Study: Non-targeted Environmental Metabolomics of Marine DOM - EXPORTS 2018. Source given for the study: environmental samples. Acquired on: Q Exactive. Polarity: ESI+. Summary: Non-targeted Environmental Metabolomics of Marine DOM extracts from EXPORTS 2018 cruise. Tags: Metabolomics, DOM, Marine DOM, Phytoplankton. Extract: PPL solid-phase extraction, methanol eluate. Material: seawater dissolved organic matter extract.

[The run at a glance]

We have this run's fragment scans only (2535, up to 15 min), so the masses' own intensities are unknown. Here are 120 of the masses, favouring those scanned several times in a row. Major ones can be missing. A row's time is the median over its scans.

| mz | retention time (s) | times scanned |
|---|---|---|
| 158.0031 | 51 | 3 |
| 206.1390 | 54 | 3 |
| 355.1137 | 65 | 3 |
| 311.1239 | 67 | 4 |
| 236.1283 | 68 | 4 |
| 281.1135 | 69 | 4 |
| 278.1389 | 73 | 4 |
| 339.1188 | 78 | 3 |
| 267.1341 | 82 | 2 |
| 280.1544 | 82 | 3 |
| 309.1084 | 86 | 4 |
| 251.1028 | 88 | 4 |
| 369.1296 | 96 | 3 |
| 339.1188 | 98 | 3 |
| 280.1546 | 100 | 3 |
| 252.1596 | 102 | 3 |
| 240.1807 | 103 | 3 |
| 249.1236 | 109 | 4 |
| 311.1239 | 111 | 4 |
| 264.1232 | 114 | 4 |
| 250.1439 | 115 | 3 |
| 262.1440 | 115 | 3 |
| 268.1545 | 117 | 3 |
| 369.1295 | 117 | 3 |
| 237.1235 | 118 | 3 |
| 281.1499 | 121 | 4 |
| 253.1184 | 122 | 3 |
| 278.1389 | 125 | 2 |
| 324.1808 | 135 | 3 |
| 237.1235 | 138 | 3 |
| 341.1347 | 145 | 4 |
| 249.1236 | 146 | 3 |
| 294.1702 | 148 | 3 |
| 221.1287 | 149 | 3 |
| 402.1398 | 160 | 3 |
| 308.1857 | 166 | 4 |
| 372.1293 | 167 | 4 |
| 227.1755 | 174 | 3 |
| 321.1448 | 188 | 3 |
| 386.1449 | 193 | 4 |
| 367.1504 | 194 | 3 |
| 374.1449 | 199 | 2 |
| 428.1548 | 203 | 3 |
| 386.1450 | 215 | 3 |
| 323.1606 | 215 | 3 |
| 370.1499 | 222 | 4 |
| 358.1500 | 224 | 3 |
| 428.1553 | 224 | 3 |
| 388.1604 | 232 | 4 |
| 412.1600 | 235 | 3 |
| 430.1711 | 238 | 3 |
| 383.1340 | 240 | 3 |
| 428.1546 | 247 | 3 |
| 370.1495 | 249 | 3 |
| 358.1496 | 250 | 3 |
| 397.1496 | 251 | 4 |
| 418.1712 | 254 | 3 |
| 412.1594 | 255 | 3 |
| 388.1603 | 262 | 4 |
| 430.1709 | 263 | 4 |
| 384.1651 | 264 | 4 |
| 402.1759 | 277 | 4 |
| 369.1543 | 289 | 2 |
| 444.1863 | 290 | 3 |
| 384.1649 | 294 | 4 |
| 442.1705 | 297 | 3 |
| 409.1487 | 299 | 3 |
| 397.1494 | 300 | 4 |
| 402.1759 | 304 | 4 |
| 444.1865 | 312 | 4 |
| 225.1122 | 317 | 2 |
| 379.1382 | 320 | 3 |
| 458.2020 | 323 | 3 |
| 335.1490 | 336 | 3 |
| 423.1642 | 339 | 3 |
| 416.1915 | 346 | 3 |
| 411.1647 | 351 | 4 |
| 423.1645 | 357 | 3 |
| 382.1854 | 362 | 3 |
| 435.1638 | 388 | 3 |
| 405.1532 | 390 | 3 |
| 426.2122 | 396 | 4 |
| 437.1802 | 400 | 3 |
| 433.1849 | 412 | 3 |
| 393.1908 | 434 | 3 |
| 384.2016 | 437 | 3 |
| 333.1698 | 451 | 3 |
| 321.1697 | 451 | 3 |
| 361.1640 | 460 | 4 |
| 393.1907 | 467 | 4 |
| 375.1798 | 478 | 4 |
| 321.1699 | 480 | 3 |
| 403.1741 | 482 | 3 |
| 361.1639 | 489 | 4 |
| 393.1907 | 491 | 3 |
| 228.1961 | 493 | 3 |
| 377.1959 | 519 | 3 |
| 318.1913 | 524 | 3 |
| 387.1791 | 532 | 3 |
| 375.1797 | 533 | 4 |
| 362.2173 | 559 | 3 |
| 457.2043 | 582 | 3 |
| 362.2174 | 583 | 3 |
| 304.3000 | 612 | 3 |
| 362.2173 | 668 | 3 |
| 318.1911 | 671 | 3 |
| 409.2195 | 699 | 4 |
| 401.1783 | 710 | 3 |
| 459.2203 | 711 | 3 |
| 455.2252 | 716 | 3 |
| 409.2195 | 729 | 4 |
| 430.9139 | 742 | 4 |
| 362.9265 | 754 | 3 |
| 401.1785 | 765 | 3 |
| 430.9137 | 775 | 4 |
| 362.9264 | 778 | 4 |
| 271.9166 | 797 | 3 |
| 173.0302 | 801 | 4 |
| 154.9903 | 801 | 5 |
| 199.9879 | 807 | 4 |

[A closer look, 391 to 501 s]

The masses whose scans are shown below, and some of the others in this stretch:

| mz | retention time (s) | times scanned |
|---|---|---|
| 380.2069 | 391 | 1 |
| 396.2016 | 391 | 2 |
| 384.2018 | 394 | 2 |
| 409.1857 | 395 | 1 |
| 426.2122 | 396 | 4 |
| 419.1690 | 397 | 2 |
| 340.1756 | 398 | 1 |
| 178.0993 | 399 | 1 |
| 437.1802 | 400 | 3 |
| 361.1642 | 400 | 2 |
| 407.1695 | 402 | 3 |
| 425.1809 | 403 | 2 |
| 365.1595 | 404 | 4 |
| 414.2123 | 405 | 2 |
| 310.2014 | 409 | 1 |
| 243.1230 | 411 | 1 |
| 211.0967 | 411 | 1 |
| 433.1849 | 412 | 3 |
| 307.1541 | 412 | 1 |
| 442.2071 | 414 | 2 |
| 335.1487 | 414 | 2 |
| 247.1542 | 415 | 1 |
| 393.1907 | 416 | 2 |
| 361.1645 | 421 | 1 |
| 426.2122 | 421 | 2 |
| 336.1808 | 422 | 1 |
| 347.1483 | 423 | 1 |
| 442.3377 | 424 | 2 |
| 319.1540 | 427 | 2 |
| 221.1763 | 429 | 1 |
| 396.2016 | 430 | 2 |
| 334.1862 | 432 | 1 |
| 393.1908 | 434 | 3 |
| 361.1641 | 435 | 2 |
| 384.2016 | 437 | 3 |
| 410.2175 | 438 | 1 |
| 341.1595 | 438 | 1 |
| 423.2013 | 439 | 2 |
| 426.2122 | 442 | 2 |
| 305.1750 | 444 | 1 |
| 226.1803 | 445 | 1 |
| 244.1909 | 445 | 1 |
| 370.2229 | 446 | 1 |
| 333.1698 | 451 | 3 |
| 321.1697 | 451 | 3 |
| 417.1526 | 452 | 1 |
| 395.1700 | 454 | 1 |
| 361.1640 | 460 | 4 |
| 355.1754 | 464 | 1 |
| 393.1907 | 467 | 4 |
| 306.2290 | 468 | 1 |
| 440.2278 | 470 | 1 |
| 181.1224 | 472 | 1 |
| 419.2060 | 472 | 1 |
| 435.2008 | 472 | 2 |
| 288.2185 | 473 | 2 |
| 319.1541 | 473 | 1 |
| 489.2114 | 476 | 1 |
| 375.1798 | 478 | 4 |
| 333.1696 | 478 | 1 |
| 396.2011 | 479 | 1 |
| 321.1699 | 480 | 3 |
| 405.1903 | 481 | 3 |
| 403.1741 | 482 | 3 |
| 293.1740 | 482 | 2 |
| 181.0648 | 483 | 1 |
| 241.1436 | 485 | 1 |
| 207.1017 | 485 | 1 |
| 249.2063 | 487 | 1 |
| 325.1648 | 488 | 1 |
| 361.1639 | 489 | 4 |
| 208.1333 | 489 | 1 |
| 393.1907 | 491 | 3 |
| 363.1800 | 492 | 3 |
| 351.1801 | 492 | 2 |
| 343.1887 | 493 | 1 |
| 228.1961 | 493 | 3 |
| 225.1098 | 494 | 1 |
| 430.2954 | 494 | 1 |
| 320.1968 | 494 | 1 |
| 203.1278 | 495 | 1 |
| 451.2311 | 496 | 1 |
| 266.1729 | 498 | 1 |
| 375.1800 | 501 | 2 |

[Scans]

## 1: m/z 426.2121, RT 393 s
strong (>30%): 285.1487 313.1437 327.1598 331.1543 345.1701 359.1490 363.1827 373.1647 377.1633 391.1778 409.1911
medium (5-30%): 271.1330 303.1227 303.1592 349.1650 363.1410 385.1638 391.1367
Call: Fragment formulas: 373.1647 C21H25O6+, 359.1490 C20H23O6+, 345.1701 C20H25O5+, 331.1543 C19H23O5+. Ion C21H32NO8+, likely [M+NH4]+ of C21H28O8; structure open. Estimated probability 0.95.

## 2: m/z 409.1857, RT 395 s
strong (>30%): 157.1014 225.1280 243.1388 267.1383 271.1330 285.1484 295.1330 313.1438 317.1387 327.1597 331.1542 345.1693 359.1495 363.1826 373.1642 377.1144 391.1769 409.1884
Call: Comes out with scan 1, and the two masses fit one molecule, C21H28O8, as [M+NH4]+ there and [M+H]+ here. The ion is then C21H29O8+.

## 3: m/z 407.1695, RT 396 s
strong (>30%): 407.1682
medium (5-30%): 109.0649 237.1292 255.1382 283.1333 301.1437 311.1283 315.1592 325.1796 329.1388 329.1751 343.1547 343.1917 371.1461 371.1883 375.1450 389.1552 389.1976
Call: Losses from the precursor: CH2O2 + H2O to 343.1547. Assigned product ions: 375.1450 C20H23O7+, 343.1547 C20H23O5+. Tentative composition C21H27O8+. Estimated probability 0.81.

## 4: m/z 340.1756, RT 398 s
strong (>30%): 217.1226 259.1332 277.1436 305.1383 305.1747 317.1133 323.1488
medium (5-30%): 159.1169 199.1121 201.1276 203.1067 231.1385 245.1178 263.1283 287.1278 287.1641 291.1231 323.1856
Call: Assigned ions: 323.1488 C17H23O6+, 305.1383 C17H21O5+. Ion C17H26NO6+, likely [M+NH4]+ of C17H22O6; structure open. Estimated probability 0.96.

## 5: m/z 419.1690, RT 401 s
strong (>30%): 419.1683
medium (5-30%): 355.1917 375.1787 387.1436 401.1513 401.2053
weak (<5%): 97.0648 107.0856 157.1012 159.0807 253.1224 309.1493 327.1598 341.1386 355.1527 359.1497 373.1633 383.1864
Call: Losses from the precursor: CH4O to 387.1436, CO2 to 375.1787, CH2O2 to 373.1633, CH2O2 + H2O to 355.1527. Tentative composition C22H27O8+. This scan alone may not settle the call. Estimated probability 0.76.

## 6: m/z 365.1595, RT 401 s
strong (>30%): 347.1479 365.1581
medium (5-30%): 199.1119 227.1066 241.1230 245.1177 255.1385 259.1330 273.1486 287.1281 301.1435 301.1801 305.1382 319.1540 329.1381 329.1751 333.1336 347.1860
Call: Losses from the precursor: H2O to 347.1479, CH2O2 to 319.1540, C2H4O2 to 305.1382, CH2O2 + H2O to 301.1435. Assigned product ions: 347.1479 C19H23O6+, 319.1540 C18H23O5+, 305.1382 C17H21O5+, 301.1435 C18H21O4+, 287.1281 C17H19O4+, 259.1330 C16H19O3+. Ion C19H25O7+, likely [M+H]+ of C19H24O7; structure open. Estimated probability 0.85.

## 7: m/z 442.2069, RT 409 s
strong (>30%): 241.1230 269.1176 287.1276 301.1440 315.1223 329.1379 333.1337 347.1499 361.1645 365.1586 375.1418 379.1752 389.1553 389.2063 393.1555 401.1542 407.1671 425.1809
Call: Losses from the precursor: NH3 to 425.1809. Assigned product ions: 393.1555 C20H25O8+, 379.1752 C20H27O7+, 365.1586 C19H25O7+, 347.1499 C19H23O6+. Ion C21H32NO9+, likely [M+NH4]+ of C21H28O9; structure open. Estimated probability 0.94.

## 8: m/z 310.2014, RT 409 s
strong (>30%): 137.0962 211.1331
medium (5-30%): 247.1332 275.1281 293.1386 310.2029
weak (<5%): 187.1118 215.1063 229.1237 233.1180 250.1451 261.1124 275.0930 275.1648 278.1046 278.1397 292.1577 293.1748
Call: Assigned product ions: 247.1332 C15H19O3+, 211.1331 C12H19O3+, 137.0962 C9H13O+. Ion formula C17H28NO4+; adduct and structure open. Estimated probability 1.00.

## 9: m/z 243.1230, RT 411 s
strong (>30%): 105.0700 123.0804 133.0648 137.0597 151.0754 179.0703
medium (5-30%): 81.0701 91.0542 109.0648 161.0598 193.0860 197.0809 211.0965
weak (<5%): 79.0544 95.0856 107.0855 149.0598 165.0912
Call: Assigned product ions: 179.0703 C10H11O3+, 151.0754 C9H11O2+, 137.0597 C8H9O2+, 105.0700 C8H9+. Ion C12H19O5+, likely [M+H]+ of C12H18O5; structure open. Estimated probability 0.96.

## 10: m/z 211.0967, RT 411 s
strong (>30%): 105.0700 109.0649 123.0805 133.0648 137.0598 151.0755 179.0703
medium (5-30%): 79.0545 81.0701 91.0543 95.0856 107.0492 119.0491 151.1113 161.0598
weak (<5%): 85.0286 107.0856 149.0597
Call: Peaks explained: 151.0755 C9H11O2+, 123.0805 C8H11O+, 105.0700 C8H9+. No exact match. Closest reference: Genipin, COC(=O)C1=COC(O)C2C(CO)=CCC12 ([M+H-H2O]+ 209.0808), shifted by +2.0157 (+H2). Ion formula C11H15O4+. The scaffold is a hypothesis.

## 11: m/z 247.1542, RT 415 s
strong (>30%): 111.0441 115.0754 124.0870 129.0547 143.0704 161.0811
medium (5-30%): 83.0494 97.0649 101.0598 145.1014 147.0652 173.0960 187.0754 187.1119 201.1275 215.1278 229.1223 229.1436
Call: Peaks explained: 229.1436 C12H21O4+, 161.0811 C7H13O4+, 143.0704 C7H11O3+, 129.0547 C6H9O3+, 115.0754 C6H11O2+, 111.0441 C6H7O2+. Ion C12H23O5+, likely [M+H]+ of C12H22O5; structure open. Estimated probability 0.96.

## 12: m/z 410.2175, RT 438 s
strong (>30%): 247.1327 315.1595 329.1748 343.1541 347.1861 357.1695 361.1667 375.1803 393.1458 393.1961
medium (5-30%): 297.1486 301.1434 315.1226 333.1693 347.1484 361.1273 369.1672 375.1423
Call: Assigned ions: 375.1803 C21H27O6+, 357.1695 C21H25O5+, 343.1541 C20H23O5+, 329.1748 C20H25O4+. Ion C21H32NO7+, likely [M+NH4]+ of C21H28O7; structure open. Estimated probability 0.94.

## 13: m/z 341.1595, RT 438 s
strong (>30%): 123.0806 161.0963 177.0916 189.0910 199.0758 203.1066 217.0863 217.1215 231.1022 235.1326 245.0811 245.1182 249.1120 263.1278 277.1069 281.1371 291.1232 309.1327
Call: Losses from the precursor: CH4O to 309.1327, C6H12O6 to 161.0963. Assigned product ions: 277.1069 C15H17O5+, 263.1278 C15H19O4+, 231.1022 C14H15O3+. Ion C17H25O7+, likely [M+H]+ of C17H24O7; structure open. Estimated probability 0.92.

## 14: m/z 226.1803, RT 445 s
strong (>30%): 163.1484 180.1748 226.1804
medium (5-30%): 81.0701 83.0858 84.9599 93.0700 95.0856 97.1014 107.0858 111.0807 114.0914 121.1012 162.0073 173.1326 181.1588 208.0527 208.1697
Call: Peaks explained: 180.1748 C12H22N+, 163.1484 C12H19+. Ion formula C13H24NO2+; adduct and structure open. Estimated probability 1.00.

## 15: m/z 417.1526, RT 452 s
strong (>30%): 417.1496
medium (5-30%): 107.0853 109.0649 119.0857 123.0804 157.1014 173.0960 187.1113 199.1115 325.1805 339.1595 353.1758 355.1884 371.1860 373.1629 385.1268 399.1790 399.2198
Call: Losses from the precursor: CH4O to 385.1268, CO2 to 373.1629. By mass alone: 157.1014 C12H13+, 123.0804 C8H11O+, 119.0857 C9H11+, 109.0649 C7H9O+, 107.0853 C8H11+. No formula scored well. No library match.

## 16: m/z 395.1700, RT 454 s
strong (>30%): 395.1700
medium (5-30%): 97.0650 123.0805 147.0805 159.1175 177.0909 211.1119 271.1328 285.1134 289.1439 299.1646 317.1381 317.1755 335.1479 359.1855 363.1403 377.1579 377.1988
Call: Losses from the precursor: C2H4O2 to 335.1479. Fragment formulas: 317.1755 C19H25O4+, 317.1381 C18H21O5+, 299.1646 C19H23O3+, 271.1328 C17H19O3+. Tentative composition C20H27O8+. Estimated probability 0.90.

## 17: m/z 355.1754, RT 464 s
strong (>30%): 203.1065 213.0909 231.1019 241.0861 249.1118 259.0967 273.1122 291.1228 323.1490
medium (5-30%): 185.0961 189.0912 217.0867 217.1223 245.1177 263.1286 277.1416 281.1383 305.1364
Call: Peaks explained: 291.1228 C16H19O5+, 273.1122 C16H17O4+, 259.0967 C15H15O4+. Ion C18H27O7+, likely [M+H]+ of C18H26O7; structure open. Estimated probability 0.92.

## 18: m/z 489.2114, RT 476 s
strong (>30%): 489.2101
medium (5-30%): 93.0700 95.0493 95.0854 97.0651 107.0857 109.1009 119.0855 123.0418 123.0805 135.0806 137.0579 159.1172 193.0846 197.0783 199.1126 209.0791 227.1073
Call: By mass alone: 159.1172 C12H15+, 123.0805 C8H11O+, 119.0855 C9H11+, 107.0857 C8H11+, 93.0700 C7H9+. No formula scored well. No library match.

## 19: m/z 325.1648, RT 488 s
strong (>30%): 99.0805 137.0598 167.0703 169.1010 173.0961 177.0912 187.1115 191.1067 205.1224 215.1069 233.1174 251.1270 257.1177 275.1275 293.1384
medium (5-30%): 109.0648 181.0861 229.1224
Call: Assigned ions: 233.1174 C14H17O3+, 137.0598 C8H9O2+, 99.0805 C6H11O+. Ion C17H25O6+, likely [M+H]+ of C17H24O6; structure open. Estimated probability 0.83.

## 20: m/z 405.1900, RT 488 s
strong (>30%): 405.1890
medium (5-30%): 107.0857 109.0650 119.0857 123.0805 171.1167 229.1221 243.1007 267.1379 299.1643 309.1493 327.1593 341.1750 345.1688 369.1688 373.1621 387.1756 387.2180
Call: Losses from the precursor: 2 H2O to 369.1688, C2H4O2 to 345.1688, CH2O2 + H2O to 341.1750. Ion C22H29O7+, likely [M+H]+ of C22H28O7; structure open. This scan alone may not settle the call. Estimated probability 0.86.

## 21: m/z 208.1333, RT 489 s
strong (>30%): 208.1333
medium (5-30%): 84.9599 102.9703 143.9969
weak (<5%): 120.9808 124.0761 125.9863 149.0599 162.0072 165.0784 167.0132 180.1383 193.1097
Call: Tentative composition C12H18NO2+.

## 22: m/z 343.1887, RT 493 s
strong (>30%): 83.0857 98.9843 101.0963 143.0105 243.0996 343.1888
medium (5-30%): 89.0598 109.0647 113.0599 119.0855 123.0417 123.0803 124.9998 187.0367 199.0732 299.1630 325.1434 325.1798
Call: Peaks explained: 243.0996 C8H20O6P+, 98.9843 H4O4P+. [M+H]+ of C14H31O7P; best candidate, uncertain: bis(2-butoxyethyl) 2-hydroxyethyl phosphate, CCCCOCCOP(=O)(OCCO)OCCOCCCC. Estimated probability 0.60. Class: Organic phosphoric acids and derivatives.
Ranked candidates for C14H31O7P [M+H]+:
- bis(2-butoxyethyl) 2-hydroxyethyl phosphate, CCCCOCCOP(=O)(OCCO)OCCOCCCC, p=0.60
- CCCCOCCOCCOP(=O)(O)OCCOCCCC (in silico), p=0.05
- not listed, p=0.35

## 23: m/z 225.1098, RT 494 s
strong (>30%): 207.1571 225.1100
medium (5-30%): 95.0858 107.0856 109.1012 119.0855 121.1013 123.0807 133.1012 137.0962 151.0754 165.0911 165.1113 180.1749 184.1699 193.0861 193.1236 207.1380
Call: Tentative composition C10H18NaO4+. This scan alone may not settle the call. Estimated probability 0.86.

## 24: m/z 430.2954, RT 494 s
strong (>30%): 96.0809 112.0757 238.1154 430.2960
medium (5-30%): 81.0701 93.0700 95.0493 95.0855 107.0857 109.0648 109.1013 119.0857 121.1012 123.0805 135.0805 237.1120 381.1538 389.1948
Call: Ion formula C26H40NO4+; adduct and structure open. This scan alone may not settle the call. Estimated probability 0.95.

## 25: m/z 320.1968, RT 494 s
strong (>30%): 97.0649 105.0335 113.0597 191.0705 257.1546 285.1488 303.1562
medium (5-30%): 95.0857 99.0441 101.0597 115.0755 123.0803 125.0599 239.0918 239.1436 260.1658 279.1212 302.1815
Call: By mass alone: 113.0597 C6H9O2+, 101.0597 C5H9O2+, 99.0441 C5H7O2+, 97.0649 C6H9O+, 95.0857 C7H11+. No formula scored well. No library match.

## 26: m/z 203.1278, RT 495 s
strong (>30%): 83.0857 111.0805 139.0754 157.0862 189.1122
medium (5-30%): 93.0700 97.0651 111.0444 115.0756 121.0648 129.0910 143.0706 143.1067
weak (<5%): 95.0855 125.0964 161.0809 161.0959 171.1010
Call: Fragment formulas: 189.1122 C9H17O4+, 157.0862 C8H13O3+, 143.1067 C8H15O2+, 139.0754 C8H11O2+, 111.0805 C7H11O+, 83.0857 C6H11+. Ion C10H19O4+, likely [M+H]+ of C10H18O4; structure open. Estimated probability 0.98. Class: Fatty Acyls.
Ranked candidates for C10H18O4 [M+H]+:
- 8-ethoxy-8-oxooctanoic acid, CCOC(=O)CCCCCCC(=O)O, p=0.18
- Dimethyl suberate, COC(=O)CCCCCCC(=O)OC, p=0.13
- Sebacic acid, O=C(O)CCCCCCCCC(=O)O, p=0.09
- COC(=O)CCCCCCCC(=O)O, p=0.08
- not listed, p=0.52

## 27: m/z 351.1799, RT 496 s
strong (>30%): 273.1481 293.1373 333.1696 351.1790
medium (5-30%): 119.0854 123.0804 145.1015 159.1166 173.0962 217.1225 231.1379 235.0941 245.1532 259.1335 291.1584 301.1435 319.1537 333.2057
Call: Losses from the precursor: H2O to 333.1696, CH4O to 319.1537, C2H4O2 to 291.1584. Fragments: 333.1696 C19H25O5+, 273.1481 C17H21O3+. Ion C19H27O6+, likely [M+H]+ of C19H26O6; structure open. Estimated probability 0.91.

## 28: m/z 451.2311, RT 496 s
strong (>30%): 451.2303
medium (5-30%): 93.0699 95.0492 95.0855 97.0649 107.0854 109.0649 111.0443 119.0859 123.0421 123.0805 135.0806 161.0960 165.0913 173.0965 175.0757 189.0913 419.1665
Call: Tentative composition C22H36NaO8+. This ion alone may not settle the call. Estimated probability 0.65.

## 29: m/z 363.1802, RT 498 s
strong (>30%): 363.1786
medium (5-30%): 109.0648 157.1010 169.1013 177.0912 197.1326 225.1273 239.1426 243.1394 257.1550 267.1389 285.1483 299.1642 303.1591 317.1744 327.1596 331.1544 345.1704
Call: Assigned ions: 345.1704 C20H25O5+, 331.1544 C19H23O5+, 317.1744 C19H25O4+, 303.1591 C18H23O4+, 299.1642 C19H23O3+, 285.1483 C18H21O3+. Ion C20H27O6+, likely [M+H]+ of C20H26O6; structure open. Estimated probability 0.83.

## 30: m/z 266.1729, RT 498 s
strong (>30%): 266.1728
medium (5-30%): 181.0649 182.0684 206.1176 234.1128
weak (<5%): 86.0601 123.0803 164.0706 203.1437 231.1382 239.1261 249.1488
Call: Ion formula C13H25NNaO3+; adduct and structure open. This ion alone may not settle the call.

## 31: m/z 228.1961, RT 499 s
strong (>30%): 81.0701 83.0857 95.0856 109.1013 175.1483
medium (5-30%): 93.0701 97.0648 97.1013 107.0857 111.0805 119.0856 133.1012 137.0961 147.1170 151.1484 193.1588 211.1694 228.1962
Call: Assigned product ions: 175.1483 C13H19+, 95.0856 C7H11+. Ion formula C13H26NO2+; adduct and structure open. Estimated probability 1.00.

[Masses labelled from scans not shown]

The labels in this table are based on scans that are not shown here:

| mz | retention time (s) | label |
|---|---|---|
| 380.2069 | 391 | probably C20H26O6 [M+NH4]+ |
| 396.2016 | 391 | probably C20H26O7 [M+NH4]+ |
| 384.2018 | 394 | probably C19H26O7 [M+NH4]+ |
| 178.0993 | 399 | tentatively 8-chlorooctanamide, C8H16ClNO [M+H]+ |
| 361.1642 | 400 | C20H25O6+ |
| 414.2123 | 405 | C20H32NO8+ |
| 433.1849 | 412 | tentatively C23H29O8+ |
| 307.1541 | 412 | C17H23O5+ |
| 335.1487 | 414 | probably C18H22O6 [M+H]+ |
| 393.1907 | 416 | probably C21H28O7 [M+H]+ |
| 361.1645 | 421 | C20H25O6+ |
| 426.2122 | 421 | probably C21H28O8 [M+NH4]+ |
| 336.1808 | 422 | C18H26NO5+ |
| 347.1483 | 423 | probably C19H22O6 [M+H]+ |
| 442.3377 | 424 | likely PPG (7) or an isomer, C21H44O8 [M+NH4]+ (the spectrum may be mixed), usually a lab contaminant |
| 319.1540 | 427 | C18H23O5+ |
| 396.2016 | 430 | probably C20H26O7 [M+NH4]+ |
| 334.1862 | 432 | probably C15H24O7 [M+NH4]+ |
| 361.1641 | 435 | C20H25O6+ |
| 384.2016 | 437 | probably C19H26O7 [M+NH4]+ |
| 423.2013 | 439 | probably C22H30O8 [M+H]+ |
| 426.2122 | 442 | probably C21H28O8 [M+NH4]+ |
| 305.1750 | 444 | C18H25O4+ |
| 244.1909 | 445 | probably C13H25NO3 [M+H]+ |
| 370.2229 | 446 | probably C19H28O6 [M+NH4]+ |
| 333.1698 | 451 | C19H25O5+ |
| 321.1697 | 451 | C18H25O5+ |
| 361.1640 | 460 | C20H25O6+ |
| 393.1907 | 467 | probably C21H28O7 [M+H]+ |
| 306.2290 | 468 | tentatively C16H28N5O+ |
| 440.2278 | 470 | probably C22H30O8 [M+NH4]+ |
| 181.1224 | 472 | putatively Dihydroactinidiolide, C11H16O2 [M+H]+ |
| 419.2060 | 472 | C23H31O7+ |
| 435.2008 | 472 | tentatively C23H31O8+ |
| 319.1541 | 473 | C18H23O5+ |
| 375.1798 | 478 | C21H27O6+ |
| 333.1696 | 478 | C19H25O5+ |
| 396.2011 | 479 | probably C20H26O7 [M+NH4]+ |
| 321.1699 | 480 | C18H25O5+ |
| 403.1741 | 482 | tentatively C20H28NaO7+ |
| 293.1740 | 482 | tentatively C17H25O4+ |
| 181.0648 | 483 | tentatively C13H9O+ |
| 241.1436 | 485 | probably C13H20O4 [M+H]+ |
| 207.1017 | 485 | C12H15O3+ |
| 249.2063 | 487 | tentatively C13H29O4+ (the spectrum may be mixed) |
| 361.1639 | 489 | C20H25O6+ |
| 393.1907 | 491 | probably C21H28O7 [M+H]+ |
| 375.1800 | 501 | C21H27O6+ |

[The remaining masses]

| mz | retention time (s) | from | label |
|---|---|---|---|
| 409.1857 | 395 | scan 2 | probably C21H28O8 [M+H]+ |
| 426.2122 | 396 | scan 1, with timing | probably [M+NH4]+ of the molecule that gives 409.1857 (C21H28O8) |
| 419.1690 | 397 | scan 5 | tentatively C22H27O8+ |
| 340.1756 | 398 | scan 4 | probably C17H22O6 [M+NH4]+ |
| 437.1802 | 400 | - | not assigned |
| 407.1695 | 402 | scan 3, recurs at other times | tentatively C21H27O8+ (perhaps background, or a peak's tail) |
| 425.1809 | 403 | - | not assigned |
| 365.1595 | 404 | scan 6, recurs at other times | probably C19H24O7 [M+H]+ (perhaps background, or a peak's tail) |
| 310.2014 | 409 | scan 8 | C17H28NO4+ |
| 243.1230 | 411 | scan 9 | probably C12H18O5 [M+H]+ |
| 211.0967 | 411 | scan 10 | C11H15O4+ |
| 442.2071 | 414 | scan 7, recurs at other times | probably C21H28O9 [M+NH4]+ (perhaps background, or a peak's tail) |
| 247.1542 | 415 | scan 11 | probably C12H22O5 [M+H]+ |
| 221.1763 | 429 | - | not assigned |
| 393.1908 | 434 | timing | probably [M+H]+ of the molecule that gives 410.2175 (C21H28O7) |
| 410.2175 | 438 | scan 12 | probably C21H28O7 [M+NH4]+ |
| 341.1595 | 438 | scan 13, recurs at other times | probably C17H24O7 [M+H]+ (perhaps background, or a peak's tail) |
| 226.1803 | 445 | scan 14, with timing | probably [M+H-H2O]+ of the molecule that gives 244.1909 (C13H25NO3) |
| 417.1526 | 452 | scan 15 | not assigned |
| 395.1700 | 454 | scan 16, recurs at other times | tentatively C20H27O8+ (perhaps background, or a peak's tail) |
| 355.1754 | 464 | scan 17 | probably C18H26O7 [M+H]+ |
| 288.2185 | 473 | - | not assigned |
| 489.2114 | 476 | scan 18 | not assigned |
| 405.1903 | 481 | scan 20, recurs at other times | probably C22H28O7 [M+H]+ (perhaps background, or a peak's tail) |
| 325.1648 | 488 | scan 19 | probably C17H24O6 [M+H]+ |
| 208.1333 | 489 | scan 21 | tentatively C12H18NO2+ |
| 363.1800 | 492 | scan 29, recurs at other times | probably C20H26O6 [M+H]+ (perhaps background, or a peak's tail) |
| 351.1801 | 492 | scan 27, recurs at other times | probably C19H26O6 [M+H]+ (perhaps background, or a peak's tail) |
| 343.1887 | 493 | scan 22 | tentatively bis(2-butoxyethyl) 2-hydroxyethyl phosphate, C14H31O7P [M+H]+, usually a lab contaminant |
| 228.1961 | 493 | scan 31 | C13H26NO2+ |
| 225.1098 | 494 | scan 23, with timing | probably [M+Na]+ of the molecule that gives 203.1278 (C10H18O4) |
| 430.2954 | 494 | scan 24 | probably C26H40NO4+ |
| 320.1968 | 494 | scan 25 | not assigned |
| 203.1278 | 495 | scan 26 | probably C10H18O4 [M+H]+ |
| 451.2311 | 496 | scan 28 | tentatively C22H36NaO8+ |
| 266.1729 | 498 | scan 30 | probably C13H25NNaO3+ |

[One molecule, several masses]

- At 395 s, 2 masses probably come from one molecule, C21H28O8: 409.1857 [M+H]+ and 426.2122 [M+NH4]+.
- At 438 s, 2 masses probably come from one molecule, C21H28O7: 410.2175 [M+NH4]+ and 393.1908 [M+H]+.
- At 445 s, 2 masses probably come from one molecule, C13H25NO3: 244.1909 [M+H]+ and 226.1803 [M+H-H2O]+.
- At 495 s, 2 masses probably come from one molecule, C10H18O4: 203.1278 [M+H]+ and 225.1098 [M+Na]+.